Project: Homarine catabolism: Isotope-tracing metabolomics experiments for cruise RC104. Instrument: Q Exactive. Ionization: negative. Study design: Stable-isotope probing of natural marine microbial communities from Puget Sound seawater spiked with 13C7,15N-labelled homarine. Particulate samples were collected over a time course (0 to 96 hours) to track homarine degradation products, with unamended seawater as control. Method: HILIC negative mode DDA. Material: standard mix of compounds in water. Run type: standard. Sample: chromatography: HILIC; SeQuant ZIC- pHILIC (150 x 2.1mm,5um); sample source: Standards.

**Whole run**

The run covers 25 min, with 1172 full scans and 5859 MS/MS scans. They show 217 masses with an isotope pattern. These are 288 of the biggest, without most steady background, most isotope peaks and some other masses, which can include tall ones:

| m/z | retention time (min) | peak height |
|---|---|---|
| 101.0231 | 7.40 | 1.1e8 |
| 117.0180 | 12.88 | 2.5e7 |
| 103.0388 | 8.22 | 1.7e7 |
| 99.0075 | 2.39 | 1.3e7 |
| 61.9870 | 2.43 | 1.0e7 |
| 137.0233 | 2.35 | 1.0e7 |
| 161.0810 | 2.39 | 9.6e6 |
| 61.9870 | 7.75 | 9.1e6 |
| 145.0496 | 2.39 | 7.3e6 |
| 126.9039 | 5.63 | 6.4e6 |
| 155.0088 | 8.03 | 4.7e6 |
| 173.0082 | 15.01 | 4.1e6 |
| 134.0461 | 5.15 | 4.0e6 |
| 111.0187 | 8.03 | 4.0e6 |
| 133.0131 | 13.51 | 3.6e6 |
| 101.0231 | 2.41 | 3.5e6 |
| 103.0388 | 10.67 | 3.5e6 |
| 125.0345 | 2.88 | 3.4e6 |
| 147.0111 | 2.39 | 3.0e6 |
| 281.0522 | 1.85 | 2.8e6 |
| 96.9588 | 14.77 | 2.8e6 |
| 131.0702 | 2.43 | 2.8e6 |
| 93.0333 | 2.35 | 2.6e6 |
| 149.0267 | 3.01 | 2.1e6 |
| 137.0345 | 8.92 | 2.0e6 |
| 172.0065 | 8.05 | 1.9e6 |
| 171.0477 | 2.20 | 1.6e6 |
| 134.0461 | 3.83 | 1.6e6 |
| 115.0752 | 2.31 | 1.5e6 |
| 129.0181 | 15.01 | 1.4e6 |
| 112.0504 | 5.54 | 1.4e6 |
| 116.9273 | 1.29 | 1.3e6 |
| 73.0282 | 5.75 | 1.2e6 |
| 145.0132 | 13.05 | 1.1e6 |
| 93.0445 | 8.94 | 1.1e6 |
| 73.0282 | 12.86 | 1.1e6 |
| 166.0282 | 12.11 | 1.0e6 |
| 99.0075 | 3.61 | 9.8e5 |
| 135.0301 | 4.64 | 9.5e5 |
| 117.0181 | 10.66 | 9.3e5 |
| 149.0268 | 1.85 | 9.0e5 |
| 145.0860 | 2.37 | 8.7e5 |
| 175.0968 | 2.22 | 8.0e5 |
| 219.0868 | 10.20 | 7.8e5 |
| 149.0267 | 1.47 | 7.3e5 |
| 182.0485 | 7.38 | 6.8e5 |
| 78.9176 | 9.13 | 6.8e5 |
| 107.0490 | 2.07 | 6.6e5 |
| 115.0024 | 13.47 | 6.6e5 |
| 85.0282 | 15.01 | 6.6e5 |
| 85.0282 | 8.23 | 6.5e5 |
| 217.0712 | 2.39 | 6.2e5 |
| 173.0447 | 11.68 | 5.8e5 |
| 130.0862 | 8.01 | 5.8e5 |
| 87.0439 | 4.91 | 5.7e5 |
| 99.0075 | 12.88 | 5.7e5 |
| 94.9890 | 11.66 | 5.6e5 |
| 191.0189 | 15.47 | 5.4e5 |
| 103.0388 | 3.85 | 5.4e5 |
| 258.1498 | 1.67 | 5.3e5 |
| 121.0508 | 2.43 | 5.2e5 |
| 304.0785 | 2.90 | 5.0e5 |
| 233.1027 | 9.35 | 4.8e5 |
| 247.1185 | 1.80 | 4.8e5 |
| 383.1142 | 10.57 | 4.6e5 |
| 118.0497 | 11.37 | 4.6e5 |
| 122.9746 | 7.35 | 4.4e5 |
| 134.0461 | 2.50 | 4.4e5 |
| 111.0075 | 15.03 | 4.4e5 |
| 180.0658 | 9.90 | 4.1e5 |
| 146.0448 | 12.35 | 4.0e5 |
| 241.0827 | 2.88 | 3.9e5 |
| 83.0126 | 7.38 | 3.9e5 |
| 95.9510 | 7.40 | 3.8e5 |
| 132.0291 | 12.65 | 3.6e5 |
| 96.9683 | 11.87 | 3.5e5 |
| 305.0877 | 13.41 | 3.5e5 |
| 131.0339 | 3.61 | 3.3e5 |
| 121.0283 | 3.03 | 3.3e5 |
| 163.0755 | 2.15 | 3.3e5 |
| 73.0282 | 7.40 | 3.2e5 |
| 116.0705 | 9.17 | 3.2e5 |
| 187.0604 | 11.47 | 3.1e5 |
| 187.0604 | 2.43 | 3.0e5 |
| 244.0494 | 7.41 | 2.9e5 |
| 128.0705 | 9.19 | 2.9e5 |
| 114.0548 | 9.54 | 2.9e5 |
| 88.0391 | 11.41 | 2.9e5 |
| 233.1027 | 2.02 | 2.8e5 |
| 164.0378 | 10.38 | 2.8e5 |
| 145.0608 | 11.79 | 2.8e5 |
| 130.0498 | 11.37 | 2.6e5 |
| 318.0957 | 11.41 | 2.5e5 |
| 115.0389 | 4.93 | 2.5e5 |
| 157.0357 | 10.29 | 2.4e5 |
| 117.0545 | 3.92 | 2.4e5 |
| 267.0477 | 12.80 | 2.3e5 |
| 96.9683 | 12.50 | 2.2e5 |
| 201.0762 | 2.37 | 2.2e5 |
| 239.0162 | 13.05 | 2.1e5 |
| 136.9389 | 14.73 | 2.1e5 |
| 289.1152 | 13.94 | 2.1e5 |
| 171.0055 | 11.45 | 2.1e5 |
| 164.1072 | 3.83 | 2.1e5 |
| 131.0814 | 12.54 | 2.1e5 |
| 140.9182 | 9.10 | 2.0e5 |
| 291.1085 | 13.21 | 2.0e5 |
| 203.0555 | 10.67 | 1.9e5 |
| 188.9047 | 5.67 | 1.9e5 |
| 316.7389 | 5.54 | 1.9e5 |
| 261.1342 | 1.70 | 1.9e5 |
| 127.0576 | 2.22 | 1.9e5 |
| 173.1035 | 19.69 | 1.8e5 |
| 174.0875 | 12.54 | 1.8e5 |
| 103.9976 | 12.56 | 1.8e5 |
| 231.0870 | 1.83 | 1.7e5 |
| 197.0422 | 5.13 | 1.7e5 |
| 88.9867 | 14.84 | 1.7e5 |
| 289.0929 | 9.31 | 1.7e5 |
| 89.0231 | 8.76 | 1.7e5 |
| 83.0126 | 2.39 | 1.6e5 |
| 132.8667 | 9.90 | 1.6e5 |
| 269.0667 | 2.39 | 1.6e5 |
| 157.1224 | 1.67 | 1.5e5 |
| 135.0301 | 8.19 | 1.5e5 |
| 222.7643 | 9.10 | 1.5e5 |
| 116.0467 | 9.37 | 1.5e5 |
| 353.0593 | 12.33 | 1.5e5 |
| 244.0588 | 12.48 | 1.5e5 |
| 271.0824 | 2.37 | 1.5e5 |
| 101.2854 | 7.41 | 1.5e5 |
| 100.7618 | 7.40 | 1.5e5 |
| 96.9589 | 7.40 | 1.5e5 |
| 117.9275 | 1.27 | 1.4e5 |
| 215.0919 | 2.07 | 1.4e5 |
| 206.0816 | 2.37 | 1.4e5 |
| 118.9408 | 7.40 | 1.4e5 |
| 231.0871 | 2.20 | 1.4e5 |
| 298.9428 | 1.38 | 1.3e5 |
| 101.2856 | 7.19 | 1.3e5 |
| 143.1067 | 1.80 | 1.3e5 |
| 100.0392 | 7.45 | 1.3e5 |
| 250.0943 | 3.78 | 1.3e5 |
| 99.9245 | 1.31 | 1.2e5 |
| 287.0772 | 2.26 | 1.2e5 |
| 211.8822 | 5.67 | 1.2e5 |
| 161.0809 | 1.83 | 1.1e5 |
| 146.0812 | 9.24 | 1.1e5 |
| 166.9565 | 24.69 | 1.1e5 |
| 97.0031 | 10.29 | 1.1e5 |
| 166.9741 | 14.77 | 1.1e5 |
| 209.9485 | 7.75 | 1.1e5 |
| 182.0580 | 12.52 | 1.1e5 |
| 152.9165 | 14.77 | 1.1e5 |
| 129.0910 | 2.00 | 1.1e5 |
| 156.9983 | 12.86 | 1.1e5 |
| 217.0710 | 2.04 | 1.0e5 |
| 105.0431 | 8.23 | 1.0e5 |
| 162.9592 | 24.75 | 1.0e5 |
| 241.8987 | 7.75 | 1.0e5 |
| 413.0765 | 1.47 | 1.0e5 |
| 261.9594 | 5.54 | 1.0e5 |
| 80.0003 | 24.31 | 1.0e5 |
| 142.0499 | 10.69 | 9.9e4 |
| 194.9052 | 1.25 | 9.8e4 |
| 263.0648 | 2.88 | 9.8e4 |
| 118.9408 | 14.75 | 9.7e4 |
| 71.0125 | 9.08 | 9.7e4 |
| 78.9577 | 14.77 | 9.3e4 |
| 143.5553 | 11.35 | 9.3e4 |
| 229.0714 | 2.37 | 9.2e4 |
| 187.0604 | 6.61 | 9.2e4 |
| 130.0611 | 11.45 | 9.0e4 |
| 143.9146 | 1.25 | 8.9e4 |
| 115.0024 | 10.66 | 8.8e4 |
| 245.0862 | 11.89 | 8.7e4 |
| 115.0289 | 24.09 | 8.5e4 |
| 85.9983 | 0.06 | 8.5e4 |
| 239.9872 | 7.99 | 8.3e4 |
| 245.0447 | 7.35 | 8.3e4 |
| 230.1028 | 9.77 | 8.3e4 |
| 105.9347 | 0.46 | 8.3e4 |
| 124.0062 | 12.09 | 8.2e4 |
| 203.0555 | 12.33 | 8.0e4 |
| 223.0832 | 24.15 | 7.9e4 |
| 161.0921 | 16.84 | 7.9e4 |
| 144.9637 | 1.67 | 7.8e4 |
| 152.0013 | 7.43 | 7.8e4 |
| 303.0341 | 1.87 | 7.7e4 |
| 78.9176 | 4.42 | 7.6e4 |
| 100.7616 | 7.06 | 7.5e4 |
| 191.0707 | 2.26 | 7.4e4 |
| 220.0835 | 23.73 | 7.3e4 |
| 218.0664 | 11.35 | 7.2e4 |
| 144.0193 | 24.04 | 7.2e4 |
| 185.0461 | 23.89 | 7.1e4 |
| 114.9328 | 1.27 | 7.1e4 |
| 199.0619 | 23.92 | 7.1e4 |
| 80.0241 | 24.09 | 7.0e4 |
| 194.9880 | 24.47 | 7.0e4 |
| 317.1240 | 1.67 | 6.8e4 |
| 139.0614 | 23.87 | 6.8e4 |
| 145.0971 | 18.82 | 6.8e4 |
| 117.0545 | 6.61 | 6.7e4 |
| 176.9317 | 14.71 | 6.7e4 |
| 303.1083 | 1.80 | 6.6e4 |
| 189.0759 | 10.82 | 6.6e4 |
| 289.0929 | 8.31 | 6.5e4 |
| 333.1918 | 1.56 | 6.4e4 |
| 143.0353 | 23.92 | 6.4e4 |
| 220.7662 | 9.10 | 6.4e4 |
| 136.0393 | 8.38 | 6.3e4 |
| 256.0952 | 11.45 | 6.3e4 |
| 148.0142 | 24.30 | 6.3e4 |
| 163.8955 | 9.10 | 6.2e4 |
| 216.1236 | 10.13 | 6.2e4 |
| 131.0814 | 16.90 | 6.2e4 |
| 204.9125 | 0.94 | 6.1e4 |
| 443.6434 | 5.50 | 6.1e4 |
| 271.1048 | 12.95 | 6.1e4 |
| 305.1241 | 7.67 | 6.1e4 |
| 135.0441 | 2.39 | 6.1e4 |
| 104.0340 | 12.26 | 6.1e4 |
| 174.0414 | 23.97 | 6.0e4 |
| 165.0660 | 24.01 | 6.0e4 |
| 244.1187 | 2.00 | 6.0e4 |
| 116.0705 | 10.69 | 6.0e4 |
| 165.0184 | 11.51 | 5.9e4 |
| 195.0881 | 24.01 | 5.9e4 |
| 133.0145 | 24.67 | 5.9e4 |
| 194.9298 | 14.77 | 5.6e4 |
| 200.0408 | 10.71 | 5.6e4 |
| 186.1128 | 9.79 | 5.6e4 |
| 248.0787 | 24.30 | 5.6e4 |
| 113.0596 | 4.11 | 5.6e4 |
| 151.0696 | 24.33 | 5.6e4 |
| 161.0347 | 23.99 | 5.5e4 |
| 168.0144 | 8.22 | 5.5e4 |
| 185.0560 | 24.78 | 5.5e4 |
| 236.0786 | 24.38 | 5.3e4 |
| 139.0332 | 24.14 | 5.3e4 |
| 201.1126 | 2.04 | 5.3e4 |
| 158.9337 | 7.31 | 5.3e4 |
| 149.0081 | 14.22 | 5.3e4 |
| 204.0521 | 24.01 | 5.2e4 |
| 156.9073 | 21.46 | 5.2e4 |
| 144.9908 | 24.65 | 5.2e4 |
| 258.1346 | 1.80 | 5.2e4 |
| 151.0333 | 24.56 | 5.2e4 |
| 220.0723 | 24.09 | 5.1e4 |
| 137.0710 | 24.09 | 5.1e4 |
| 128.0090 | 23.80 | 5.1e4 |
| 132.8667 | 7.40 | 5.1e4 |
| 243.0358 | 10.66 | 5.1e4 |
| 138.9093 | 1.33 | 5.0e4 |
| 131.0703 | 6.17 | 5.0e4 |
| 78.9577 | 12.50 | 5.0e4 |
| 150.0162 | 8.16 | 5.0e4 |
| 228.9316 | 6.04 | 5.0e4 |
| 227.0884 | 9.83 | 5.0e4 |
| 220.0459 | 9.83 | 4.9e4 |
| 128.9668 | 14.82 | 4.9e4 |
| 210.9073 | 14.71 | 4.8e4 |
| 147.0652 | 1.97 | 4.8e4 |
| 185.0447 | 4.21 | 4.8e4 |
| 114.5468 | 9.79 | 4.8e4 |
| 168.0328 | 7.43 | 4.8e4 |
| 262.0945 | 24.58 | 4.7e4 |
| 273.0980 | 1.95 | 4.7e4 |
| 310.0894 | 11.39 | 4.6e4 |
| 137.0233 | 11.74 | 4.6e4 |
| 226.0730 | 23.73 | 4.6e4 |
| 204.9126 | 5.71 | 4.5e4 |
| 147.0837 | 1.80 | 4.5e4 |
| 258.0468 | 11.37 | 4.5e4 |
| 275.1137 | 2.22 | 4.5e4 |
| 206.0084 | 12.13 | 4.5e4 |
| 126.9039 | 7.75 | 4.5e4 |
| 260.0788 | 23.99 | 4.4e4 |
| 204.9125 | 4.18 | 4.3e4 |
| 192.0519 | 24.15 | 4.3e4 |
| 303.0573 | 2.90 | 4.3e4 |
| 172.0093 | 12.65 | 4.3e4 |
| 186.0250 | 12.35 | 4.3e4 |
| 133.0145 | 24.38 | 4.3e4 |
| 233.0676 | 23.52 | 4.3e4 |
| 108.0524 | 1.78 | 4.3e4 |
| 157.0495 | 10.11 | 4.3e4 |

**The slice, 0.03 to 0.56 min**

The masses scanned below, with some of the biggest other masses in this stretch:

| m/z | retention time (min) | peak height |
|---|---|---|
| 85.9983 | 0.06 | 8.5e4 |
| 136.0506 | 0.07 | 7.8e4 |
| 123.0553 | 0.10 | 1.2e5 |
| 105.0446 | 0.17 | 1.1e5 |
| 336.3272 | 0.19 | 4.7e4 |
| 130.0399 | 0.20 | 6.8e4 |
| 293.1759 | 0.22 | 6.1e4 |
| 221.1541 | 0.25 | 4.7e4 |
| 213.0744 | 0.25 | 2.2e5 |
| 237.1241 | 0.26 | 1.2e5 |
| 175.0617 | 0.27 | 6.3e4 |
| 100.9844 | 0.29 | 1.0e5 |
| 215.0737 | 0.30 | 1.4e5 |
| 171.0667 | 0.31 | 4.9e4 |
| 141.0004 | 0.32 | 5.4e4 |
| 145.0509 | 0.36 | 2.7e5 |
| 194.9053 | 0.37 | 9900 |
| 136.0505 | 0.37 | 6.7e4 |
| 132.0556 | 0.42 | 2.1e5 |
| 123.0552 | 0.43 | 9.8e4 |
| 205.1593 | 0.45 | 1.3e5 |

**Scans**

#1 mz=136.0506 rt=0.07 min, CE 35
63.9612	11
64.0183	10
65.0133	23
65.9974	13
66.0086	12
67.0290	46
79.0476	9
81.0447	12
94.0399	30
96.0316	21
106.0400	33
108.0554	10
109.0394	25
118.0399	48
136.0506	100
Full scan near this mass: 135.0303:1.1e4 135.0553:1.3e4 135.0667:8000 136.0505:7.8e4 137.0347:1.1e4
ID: Best ion formula, uncertain: C6H6N3O-. This scan alone may not settle the call.
Annotated peaks:
64.0183 C4H2N-
65.0133 C3HN2-
65.9974 C3NO-
67.0290 C3H3N2-
81.0447 C4H5N2-
94.0399 C4H4N3-
96.0316 C4H4N2O-•
106.0400 C5H4N3-
108.0554 C5H6N3-
109.0394 C5H5N2O-
118.0399 C6H4N3-
136.0506 C6H6N3O- (precursor)

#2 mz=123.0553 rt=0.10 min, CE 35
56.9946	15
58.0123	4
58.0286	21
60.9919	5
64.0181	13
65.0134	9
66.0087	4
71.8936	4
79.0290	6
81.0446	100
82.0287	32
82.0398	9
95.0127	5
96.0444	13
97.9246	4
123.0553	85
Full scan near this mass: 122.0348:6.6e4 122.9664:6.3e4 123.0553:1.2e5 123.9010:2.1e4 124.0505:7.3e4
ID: Losses from the precursor: HCN to 96.0444, C2H2O to 81.0446. Small ions: 82.0398 C3H4N3-, 82.0287 C4H4NO-, 81.0446 C4H5N2-, 79.0290 C4H3N2-, 64.0181 C4H2N-.

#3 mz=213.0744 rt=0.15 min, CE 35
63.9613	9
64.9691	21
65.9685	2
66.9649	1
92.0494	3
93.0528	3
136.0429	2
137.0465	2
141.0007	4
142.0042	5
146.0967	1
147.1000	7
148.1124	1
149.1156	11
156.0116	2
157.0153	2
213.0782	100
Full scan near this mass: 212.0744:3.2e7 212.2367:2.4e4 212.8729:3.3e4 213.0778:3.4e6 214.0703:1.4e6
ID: Small ions: 92.0494 C6H6N-. The spectrum may be mixed.

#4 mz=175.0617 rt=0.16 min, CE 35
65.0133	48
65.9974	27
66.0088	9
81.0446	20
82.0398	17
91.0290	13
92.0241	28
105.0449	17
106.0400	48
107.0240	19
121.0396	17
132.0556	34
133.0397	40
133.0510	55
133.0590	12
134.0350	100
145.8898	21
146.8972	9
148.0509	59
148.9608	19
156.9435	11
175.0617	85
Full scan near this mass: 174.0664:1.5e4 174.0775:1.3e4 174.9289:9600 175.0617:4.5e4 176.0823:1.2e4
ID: Ion formula C8H7N4O-; adduct and structure open.
Annotated peaks:
65.0133 C3HN2-
65.9974 C3NO-
81.0446 C4H5N2-
82.0398 C3H4N3-
91.0290 C5H3N2-
92.0241 C4H2N3-
105.0449 C6H5N2-
106.0400 C5H4N3-
107.0240 C5H3N2O-
121.0396 C6H5N2O-
132.0556 C7H6N3-
133.0397 C7H5N2O-
133.0510 C6H5N4-
134.0350 C6H4N3O-
148.0509 C7H6N3O-
175.0617 C8H7N4O- (precursor)

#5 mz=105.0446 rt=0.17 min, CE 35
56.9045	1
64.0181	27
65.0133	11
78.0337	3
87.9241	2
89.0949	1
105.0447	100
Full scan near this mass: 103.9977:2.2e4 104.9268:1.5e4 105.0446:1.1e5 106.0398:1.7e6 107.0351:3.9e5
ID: Losses from the precursor: HCN to 78.0337. Small ions: 78.0337 C5H4N-.

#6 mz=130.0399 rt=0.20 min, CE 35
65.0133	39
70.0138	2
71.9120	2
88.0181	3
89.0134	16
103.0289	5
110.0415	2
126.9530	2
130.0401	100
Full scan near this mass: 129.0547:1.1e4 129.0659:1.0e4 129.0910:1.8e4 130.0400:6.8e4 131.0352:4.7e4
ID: Best ion formula, uncertain: C7H4N3-.
Annotated peaks:
65.0133 C3HN2-
130.0401 C7H4N3- (precursor)

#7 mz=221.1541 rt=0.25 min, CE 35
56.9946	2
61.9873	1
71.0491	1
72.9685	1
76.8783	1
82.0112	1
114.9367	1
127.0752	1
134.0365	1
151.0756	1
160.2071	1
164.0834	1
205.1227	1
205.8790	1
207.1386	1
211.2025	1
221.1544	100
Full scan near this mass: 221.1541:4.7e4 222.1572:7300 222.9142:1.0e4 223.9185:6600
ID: Best ion formula, uncertain: C14H21O2-.

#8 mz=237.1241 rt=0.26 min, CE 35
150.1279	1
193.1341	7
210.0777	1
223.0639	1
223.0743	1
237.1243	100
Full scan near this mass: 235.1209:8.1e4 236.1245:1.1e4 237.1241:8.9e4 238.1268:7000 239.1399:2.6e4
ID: Ranked ion formulas (unconfirmed): C12H17N2O3- 0.61; C10H22O4P- 0.08. Assuming C12H17N2O3-: fragments: 193.1341 C11H17N2O-, 150.1279 C10H16N-.

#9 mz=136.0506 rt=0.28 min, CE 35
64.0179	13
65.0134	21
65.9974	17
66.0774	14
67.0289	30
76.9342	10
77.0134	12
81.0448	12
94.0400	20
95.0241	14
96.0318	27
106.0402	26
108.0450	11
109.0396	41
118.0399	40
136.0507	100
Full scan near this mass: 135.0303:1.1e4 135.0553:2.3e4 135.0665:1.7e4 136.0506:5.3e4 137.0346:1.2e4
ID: Best ion formula, uncertain: C6H6N3O-. This scan alone may not settle the call.
Annotated peaks:
64.0179 C4H2N-
65.0134 C3HN2-
65.9974 C3NO-
67.0289 C3H3N2-
77.0134 C4HN2-
81.0448 C4H5N2-
94.0400 C4H4N3-
95.0241 C4H3N2O-
96.0318 C4H4N2O-•
106.0402 C5H4N3-
109.0396 C5H5N2O-
118.0399 C6H4N3-
136.0507 C6H6N3O- (precursor)

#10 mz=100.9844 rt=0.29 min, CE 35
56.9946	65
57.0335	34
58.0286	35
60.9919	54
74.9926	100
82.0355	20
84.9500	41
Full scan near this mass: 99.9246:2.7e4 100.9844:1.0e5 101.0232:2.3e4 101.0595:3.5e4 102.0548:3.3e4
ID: Losses from the precursor: CO2 to 56.9946.

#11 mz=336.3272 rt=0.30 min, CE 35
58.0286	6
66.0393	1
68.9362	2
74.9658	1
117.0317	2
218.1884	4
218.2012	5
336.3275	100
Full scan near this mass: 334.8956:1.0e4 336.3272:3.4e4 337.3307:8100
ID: Small ions: 58.0286 C2H4NO-. Ranked ion formulas (unconfirmed): C22H42NO- 0.54. If right, neutral C22H43NO, [M-H]-.

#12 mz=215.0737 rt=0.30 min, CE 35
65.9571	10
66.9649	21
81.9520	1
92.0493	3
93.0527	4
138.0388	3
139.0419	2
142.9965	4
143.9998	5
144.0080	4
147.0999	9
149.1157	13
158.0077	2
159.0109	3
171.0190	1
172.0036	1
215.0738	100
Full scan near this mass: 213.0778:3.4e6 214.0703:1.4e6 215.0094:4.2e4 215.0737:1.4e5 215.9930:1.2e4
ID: Losses from the precursor: C4H8 to 159.0109.

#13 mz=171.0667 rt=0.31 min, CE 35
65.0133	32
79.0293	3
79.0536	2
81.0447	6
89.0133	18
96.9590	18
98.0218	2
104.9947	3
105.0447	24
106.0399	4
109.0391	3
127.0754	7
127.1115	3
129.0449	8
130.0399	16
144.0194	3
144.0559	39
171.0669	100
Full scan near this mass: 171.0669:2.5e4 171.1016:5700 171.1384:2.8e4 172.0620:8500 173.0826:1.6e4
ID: Best ion formula, uncertain: C9H7N4-. The call may need more than this one scan. The spectrum may be mixed.
Annotated peaks:
65.0133 C3HN2-
79.0293 C4H3N2-
105.0447 C6H5N2-
106.0399 C5H4N3-
129.0449 C8H5N2-
130.0399 C7H4N3-
144.0559 C8H6N3-
171.0669 C9H7N4- (precursor)

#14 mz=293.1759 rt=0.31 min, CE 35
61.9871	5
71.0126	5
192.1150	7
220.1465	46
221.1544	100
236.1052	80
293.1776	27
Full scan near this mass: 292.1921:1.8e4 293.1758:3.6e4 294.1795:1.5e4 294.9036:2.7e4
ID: Ion formula C17H25O4-; adduct and structure open. This scan alone may not settle the call.

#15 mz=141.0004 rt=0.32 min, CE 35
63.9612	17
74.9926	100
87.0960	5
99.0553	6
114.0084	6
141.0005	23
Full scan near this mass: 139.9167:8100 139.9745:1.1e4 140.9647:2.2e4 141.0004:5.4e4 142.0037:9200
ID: Best ion formula, uncertain: C6H5O2S-. This scan alone may not settle the call. Some main peaks are unassigned, so the spectrum may be mixed.

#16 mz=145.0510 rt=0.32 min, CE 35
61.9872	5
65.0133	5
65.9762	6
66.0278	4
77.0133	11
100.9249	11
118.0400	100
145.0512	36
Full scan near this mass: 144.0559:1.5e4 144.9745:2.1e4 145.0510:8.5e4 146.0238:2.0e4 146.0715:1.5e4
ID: C7H5N4-; most likely C7H6N4 as [M-H]-. No structure assigned. This scan alone may not settle the call.
Annotated peaks:
65.0133 C3HN2-
77.0133 C4HN2-
118.0400 C6H4N3-
145.0512 C7H5N4- (precursor)

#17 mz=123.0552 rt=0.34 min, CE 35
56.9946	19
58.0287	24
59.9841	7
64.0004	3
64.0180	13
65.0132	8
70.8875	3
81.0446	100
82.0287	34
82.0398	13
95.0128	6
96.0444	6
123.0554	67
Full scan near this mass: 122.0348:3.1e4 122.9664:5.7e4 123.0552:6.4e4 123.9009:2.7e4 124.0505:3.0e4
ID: Losses from the precursor: C2H2O to 81.0446. Small ions: 82.0398 C3H4N3-, 82.0287 C4H4NO-, 81.0446 C4H5N2-. The spectrum may be mixed.

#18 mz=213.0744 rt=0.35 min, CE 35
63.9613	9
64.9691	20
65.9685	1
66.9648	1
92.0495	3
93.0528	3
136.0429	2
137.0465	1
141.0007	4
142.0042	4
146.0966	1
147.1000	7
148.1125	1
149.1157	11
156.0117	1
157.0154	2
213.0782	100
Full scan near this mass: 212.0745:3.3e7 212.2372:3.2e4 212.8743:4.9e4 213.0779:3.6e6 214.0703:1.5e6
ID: Small ions: 146.0966 C10H12N-, 92.0495 C6H6N-. The spectrum may be mixed.

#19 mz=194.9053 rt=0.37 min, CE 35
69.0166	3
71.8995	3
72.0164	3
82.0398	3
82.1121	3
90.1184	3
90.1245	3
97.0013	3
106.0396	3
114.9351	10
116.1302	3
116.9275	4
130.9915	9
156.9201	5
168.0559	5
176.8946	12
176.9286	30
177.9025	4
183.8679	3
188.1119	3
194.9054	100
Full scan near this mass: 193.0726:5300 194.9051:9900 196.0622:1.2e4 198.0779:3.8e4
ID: Reads as inorganic or metal-containing ion. This scan alone may not settle the call.

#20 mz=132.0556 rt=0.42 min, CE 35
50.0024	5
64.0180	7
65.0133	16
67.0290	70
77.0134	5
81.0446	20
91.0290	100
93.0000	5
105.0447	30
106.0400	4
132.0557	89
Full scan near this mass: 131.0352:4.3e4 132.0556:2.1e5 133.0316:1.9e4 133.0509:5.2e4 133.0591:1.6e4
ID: Best ion formula, uncertain: C7H6N3-. The call may need more than this one scan.
Annotated peaks:
50.0024 C3N-
64.0180 C4H2N-
65.0133 C3HN2-
67.0290 C3H3N2-
77.0134 C4HN2-
91.0290 C5H3N2-
105.0447 C6H5N2-
106.0400 C5H4N3-
132.0557 C7H6N3- (precursor)

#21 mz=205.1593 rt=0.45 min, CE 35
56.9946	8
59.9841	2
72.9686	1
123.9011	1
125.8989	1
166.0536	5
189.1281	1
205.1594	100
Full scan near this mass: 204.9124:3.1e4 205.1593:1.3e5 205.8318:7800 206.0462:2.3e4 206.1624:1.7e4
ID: Best ion formula, uncertain: C14H21O-. Possibly formed in the source.

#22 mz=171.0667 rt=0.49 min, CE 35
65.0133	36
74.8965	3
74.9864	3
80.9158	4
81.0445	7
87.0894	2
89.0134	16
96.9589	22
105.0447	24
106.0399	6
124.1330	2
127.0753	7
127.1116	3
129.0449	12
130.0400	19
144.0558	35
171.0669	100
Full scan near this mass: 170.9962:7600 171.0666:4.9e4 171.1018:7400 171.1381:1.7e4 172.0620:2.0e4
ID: Best ion formula, uncertain: C9H7N4-. Possibly formed in the source.
Annotated peaks:
65.0133 C3HN2-
105.0447 C6H5N2-
106.0399 C5H4N3-
129.0449 C8H5N2-
130.0400 C7H4N3-
144.0558 C8H6N3-
171.0669 C9H7N4- (precursor)

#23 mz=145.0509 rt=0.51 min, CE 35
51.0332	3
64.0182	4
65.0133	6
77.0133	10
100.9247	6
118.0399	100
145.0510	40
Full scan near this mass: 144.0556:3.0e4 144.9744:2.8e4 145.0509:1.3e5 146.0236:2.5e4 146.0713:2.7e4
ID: C7H5N4-; most likely C7H6N4 as [M-H]-. No structure assigned.
Annotated peaks:
65.0133 C3HN2-
77.0133 C4HN2-
118.0399 C6H4N3-
145.0510 C7H5N4- (precursor)

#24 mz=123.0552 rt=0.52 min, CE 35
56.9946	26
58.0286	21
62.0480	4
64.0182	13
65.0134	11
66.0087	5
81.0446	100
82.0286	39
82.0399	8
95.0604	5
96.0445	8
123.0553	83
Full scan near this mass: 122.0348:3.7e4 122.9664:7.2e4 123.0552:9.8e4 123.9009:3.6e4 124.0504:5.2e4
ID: Losses from the precursor: C2H2O to 81.0446. Small ions: 95.0604 C5H7N2-, 82.0286 C4H4NO-, 81.0446 C4H5N2-, 64.0182 C4H2N-.

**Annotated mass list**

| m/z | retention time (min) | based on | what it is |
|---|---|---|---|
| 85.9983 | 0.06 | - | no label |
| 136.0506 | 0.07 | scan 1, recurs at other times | tentatively C6H6N3O- (perhaps background, or a peak's tail) |
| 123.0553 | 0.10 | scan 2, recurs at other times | no label (perhaps background, or a peak's tail) |
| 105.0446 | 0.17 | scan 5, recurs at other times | no label (perhaps background, or a peak's tail) |
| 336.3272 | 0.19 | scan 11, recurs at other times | no label (perhaps background, or a peak's tail) |
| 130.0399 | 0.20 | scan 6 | tentatively C7H4N3- |
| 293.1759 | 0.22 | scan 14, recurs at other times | probably C17H25O4- (perhaps background, or a peak's tail) |
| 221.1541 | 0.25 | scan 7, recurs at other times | tentatively C14H21O2- (perhaps background, or a peak's tail) |
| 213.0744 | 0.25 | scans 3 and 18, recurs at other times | no label (perhaps background, or a peak's tail) |
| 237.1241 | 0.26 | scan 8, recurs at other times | no label (perhaps background, or a peak's tail) |
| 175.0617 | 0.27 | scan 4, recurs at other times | C8H7N4O- (perhaps background, or a peak's tail) |
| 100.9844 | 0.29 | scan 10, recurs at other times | no label (perhaps background, or a peak's tail) |
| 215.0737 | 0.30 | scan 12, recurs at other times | no label (perhaps background, or a peak's tail) |
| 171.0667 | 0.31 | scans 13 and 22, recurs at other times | tentatively C9H7N4- (the spectrum may be mixed) (perhaps background, or a peak's tail) |
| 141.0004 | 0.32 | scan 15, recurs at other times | tentatively C6H5O2S- (the spectrum may be mixed) (perhaps background, or a peak's tail) |
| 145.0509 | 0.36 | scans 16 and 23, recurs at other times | probably C7H6N4 [M-H]- (perhaps background, or a peak's tail) |
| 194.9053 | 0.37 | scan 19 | probably an inorganic or metal-containing ion |
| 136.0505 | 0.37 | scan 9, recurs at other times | tentatively C6H6N3O- (perhaps background, or a peak's tail) |
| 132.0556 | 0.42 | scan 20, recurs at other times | tentatively C7H6N3- (perhaps background, or a peak's tail) |
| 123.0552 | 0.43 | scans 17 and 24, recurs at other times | no label (perhaps background, or a peak's tail) |
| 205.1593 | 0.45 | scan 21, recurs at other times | tentatively C14H21O- (perhaps background, or a peak's tail) |